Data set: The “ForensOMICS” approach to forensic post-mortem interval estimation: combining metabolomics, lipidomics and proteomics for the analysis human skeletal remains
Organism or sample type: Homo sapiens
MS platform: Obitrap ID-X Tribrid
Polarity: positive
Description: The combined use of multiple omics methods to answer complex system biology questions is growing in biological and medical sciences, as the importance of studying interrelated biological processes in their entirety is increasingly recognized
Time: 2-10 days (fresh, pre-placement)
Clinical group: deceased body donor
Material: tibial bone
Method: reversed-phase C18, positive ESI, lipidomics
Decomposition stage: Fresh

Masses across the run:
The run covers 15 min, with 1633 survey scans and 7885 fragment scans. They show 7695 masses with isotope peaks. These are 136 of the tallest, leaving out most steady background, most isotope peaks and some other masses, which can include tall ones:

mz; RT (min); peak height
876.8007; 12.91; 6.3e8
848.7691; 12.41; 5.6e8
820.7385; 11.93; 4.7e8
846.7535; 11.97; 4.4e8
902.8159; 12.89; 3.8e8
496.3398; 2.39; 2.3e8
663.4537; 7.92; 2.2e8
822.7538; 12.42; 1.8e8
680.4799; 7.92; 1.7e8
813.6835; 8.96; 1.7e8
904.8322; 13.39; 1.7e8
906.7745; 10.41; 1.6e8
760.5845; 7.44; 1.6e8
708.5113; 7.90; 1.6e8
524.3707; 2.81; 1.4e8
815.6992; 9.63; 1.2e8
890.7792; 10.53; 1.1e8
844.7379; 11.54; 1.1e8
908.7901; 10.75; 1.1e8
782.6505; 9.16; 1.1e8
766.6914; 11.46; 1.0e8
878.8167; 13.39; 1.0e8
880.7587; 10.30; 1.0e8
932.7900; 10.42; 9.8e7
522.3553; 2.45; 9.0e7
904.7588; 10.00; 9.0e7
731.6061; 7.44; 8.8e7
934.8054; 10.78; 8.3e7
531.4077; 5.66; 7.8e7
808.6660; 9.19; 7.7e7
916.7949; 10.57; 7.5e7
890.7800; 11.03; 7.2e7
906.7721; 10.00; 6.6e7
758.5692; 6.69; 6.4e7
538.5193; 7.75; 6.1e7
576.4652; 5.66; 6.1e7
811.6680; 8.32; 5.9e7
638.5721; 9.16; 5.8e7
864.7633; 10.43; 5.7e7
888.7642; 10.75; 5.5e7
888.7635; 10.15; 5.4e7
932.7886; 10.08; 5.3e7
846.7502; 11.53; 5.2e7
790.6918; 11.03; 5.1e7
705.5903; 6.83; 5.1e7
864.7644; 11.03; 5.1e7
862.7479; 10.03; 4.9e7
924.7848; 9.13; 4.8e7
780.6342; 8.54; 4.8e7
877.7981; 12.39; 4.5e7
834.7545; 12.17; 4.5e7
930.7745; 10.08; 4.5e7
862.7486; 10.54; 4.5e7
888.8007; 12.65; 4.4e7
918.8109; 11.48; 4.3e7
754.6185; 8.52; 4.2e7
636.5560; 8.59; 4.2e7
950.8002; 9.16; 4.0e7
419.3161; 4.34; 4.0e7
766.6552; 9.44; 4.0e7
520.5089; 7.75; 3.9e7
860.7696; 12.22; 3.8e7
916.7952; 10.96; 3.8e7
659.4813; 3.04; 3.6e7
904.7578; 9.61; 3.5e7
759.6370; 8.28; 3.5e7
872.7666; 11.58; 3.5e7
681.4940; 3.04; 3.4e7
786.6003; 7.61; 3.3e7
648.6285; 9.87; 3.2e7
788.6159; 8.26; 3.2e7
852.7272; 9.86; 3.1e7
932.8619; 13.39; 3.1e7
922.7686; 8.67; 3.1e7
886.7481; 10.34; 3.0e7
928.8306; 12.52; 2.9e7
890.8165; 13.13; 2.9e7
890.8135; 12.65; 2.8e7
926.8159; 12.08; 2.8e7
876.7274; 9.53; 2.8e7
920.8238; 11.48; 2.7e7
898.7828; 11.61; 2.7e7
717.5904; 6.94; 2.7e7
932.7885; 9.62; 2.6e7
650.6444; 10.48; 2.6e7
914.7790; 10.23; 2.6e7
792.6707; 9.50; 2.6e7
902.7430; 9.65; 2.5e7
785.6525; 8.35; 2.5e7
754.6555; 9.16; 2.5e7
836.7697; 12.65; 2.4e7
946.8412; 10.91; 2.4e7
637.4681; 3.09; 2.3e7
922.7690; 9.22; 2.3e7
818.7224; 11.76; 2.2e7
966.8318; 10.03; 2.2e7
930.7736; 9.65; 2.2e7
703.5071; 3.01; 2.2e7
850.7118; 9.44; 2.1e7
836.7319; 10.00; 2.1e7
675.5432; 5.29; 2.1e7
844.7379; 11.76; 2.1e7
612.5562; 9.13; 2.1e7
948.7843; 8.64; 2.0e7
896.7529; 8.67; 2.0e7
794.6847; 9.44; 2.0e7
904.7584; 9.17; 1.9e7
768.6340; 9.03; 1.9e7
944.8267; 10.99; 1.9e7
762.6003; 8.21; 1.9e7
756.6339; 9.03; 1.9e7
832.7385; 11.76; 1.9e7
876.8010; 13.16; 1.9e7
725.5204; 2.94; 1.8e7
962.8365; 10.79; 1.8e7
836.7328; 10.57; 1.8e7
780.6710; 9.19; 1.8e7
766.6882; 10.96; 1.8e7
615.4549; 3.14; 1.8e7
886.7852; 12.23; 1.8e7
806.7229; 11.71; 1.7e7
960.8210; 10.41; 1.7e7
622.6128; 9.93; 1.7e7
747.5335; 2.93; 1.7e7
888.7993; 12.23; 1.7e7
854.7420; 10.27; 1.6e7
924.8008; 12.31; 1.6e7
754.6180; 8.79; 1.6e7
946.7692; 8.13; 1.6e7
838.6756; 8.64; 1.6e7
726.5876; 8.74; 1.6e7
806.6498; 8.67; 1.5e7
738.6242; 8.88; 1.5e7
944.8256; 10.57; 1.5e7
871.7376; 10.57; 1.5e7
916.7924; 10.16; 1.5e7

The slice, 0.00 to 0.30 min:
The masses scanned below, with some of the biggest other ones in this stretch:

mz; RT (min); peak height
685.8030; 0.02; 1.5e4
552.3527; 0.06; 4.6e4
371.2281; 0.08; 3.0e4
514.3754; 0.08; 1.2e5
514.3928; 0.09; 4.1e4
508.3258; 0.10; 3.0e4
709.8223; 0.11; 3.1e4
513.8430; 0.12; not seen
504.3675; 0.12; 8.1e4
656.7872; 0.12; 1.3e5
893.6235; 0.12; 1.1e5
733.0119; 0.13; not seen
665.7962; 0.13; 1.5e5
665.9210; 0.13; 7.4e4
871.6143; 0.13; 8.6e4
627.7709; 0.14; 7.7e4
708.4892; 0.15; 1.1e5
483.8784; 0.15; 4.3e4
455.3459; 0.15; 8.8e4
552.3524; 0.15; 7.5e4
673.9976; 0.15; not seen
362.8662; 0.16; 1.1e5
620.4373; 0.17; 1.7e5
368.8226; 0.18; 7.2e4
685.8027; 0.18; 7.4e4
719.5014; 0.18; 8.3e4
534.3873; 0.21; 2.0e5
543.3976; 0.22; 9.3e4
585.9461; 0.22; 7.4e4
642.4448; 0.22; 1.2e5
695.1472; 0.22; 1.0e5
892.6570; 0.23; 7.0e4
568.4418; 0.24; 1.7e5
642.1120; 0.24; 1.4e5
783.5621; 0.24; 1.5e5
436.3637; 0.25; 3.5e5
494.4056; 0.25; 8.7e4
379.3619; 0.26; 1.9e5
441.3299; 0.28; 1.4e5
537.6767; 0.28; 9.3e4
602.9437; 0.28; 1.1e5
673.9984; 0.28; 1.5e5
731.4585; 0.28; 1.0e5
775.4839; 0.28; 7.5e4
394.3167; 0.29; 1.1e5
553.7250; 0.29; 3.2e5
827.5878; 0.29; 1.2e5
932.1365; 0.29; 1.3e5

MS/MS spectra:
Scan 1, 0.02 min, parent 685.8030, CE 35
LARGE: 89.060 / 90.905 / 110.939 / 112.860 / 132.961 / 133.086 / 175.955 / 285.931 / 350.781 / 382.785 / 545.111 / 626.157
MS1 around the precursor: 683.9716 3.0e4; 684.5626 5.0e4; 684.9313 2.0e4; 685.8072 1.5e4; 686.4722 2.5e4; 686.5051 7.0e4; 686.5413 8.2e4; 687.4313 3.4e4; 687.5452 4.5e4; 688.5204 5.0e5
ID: Reads as inorganic or metal-containing ion.

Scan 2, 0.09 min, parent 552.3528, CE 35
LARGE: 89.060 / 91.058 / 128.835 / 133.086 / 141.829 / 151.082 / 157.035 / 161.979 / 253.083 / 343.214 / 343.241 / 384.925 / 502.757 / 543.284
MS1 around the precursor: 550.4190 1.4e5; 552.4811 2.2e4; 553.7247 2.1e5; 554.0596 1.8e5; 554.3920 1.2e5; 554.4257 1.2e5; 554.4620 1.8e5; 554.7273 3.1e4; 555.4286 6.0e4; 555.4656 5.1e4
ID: Ion formula probably C30H50NO8+. Much of the strong signal is not assigned to this ion.

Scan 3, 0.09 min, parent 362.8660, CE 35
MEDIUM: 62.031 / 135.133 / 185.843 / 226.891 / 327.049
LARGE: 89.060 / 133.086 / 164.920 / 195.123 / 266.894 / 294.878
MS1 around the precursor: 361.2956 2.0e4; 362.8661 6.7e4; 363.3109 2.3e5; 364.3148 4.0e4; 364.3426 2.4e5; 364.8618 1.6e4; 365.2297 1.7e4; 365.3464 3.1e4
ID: Reads as inorganic or metal-containing ion. The spectrum may be mixed.

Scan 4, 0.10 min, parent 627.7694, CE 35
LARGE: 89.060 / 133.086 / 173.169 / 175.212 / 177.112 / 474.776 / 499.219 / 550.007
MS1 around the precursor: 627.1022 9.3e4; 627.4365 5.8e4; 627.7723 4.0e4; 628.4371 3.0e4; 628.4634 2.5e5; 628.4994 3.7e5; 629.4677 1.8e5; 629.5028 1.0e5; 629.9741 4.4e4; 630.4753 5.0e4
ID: Small ions: 133.086 C6H13O3+, 89.060 C4H9O2+. Often a marker: 133.086 (polyethylene glycol unit), 89.060 (polyethylene glycol unit); isomers are possible. The spectrum may be mixed.

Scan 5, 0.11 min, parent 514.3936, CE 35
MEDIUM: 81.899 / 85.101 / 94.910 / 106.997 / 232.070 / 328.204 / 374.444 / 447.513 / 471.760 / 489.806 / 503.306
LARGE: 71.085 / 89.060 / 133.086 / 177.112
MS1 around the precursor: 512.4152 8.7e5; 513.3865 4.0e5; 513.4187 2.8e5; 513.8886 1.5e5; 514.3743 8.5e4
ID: C25H56NO9+; most likely C25H52O9 as [M+NH4]+. No structure assigned. A better scan would help confirm this.
Peaks:
  177.112: C8H17O4+
  133.086: C6H13O3+
  106.997: C2H3O5+
  89.060: C4H9O2+
  85.101: C6H13+
  71.085: C5H11+
Chance of each structure for C25H52O9 [M+NH4]+:
  CCCCCCCCCOCCOCCOCCOCCOCCOCCOCCOCCO (44%)
  other (56%)

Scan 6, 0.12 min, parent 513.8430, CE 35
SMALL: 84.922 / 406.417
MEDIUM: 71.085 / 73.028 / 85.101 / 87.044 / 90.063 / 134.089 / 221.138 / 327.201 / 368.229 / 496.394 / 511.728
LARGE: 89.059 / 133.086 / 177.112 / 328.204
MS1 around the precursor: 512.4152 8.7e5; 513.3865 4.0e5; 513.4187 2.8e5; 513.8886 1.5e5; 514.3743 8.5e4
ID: Small ions: 133.086 C6H13O3+, 89.059 C4H9O2+, 87.044 C4H7O2+, 85.101 C6H13+, 73.028 C3H5O2+, 71.085 C5H11+. Often a marker: 133.086 (polyethylene glycol unit), 89.059 (polyethylene glycol unit); isomers are possible.

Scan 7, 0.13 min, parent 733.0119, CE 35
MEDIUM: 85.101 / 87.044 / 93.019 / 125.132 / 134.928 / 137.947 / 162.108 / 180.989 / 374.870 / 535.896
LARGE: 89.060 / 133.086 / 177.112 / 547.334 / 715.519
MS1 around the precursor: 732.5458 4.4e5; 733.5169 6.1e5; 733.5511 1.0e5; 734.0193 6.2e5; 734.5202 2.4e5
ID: Small ions: 133.086 C6H13O3+, 125.132 C9H17+, 89.060 C4H9O2+, 87.044 C4H7O2+, 85.101 C6H13+. Often a marker: 133.086 (polyethylene glycol unit), 89.060 (polyethylene glycol unit); isomers are possible.

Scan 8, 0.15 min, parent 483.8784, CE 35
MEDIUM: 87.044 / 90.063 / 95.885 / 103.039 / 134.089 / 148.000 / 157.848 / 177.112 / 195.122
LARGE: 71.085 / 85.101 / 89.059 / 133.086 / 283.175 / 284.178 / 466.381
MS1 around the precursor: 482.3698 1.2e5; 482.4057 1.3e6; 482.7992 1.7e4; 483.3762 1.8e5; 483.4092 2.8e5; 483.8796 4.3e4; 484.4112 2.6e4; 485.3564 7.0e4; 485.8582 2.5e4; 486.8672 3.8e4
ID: Small ions: 133.086 C6H13O3+, 103.039 C4H7O3+, 89.059 C4H9O2+, 87.044 C4H7O2+, 85.101 C6H13+, 71.085 C5H11+. Often a marker: 133.086 (polyethylene glycol unit), 89.059 (polyethylene glycol unit); isomers are possible. The spectrum may be mixed.

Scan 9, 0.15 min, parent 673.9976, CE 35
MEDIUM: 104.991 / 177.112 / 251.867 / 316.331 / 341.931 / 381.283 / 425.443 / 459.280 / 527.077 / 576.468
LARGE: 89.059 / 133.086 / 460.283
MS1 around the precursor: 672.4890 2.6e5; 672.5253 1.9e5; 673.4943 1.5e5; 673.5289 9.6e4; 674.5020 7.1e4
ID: Small ions: 133.086 C6H13O3+, 89.059 C4H9O2+. Often a marker: 133.086 (polyethylene glycol unit), 89.059 (polyethylene glycol unit); isomers are possible.

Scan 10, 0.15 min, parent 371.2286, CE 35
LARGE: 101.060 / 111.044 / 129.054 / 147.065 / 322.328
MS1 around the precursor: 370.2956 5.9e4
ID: Ion formula probably C17H31N4O5+. This spectrum alone may not be enough to confirm it.
Peaks:
  129.054: C6H9O3+
  111.044: C6H7O2+
  101.060: C5H9O2+

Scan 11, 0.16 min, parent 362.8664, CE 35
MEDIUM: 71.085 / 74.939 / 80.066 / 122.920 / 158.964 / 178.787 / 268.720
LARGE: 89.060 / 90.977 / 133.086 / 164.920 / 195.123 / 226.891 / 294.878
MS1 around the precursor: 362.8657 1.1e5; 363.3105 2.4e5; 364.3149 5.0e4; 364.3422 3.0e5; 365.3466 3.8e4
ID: Reads as inorganic or metal-containing ion. The spectrum may be mixed.

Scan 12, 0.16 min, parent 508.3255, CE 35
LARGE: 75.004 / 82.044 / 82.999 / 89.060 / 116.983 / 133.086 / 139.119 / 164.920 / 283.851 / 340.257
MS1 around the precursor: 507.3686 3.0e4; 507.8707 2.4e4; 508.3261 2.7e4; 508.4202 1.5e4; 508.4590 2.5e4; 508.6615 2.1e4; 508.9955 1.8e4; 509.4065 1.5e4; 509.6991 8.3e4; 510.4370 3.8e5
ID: Ion formula probably C28H46NO7+. A better scan would help confirm this. Much of the strong signal is not assigned to this ion. The spectrum may be mixed.

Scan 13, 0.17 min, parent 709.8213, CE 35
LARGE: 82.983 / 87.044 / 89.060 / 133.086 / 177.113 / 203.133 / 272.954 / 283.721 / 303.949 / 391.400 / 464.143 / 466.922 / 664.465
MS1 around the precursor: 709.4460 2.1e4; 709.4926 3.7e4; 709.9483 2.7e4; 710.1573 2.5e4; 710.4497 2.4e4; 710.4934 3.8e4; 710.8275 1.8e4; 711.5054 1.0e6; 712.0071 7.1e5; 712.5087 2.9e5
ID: Small ions: 89.060 C4H9O2+, 87.044 C4H7O2+. Often a marker: 89.060 (polyethylene glycol unit); isomers are possible.

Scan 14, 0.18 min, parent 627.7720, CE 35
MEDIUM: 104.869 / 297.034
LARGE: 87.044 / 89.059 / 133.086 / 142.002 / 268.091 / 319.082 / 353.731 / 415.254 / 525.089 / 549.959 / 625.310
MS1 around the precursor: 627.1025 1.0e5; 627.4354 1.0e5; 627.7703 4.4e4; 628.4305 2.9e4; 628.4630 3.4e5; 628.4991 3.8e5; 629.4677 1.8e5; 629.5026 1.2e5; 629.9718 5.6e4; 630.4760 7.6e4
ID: Small ions: 133.086 C6H13O3+, 89.059 C4H9O2+, 87.044 C4H7O2+. Often a marker: 133.086 (polyethylene glycol unit), 89.059 (polyethylene glycol unit); isomers are possible. The spectrum may be mixed.

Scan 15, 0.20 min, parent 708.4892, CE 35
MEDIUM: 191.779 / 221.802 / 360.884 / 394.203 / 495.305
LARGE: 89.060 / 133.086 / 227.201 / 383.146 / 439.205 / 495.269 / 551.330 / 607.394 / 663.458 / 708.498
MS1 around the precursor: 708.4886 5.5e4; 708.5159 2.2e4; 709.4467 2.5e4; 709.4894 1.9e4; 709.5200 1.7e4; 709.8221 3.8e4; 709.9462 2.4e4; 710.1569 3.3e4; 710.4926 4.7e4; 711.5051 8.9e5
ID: Small ions: 133.086 C6H13O3+, 89.060 C4H9O2+. Often a marker: 133.086 (polyethylene glycol unit), 89.060 (polyethylene glycol unit); isomers are possible.

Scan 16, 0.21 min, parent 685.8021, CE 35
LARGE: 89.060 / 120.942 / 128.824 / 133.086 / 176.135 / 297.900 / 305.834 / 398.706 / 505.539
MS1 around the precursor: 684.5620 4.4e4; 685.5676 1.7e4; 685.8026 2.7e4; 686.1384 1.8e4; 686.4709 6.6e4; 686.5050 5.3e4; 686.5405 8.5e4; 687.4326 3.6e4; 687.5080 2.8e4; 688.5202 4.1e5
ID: Reads as inorganic or metal-containing ion. The spectrum may be mixed.

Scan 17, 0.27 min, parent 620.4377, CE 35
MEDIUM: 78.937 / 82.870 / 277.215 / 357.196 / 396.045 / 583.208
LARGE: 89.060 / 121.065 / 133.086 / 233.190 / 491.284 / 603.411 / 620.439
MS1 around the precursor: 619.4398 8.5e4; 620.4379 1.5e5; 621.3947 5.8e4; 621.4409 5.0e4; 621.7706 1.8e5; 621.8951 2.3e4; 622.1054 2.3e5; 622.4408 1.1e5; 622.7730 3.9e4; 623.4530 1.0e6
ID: C32H62NO10+; most likely C32H58O10 as [M+NH4]+. No structure assigned.
Peaks:
  620.439: precursor
  603.411: C32H59O10+ (loss of NH3)
  491.284: C24H43O10+ (loss of C8H19N)
  277.215: C18H29O2+
  233.190: C16H25O+
  133.086: C6H13O3+
  121.065: C8H9O+
  89.060: C4H9O2+
Chance of each structure for C32H58O10 [M+NH4]+:
  Igepal CA, CC(C)(C)CC(C)(C)c1ccc(OCCOCCOCCOCCOCCOCCOCCOCCOCCO)cc1 (35%)
  CCCCCCCCc1ccc(OCCOCCOCCOCCOCCOCCOCCOCCOCCO)cc1 (17%)
  CCCCCCCCc1ccccc1OCCOCCOCCOCCOCCOCCOCCOCCOCCO (3%)
  other (45%)

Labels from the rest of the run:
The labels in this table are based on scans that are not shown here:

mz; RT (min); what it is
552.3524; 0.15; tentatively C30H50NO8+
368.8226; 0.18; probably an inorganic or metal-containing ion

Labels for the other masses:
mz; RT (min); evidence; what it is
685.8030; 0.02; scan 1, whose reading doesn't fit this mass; unknown
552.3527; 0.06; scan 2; tentatively C30H50NO8+ (the spectrum may be mixed)
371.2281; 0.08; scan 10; tentatively C17H31N4O5+
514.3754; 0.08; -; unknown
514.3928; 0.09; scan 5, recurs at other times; probably C25H52O9 [M+NH4]+ (perhaps background, or a peak's tail)
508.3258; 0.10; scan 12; tentatively C28H46NO7+ (the spectrum may be mixed)
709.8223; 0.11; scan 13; unknown
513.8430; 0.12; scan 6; unknown
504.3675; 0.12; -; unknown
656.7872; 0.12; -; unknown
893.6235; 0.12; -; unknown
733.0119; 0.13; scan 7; unknown
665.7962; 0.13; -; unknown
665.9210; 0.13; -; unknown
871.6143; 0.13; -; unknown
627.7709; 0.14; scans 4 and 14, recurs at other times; unknown (perhaps background, or a peak's tail)
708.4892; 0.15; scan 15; unknown
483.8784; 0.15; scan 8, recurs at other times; unknown (perhaps background, or a peak's tail)
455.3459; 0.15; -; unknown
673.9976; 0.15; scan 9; unknown
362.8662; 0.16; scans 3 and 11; probably an inorganic or metal-containing ion
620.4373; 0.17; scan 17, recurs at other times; probably C32H58O10 [M+NH4]+ (perhaps background, or a peak's tail)
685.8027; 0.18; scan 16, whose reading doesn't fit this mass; unknown
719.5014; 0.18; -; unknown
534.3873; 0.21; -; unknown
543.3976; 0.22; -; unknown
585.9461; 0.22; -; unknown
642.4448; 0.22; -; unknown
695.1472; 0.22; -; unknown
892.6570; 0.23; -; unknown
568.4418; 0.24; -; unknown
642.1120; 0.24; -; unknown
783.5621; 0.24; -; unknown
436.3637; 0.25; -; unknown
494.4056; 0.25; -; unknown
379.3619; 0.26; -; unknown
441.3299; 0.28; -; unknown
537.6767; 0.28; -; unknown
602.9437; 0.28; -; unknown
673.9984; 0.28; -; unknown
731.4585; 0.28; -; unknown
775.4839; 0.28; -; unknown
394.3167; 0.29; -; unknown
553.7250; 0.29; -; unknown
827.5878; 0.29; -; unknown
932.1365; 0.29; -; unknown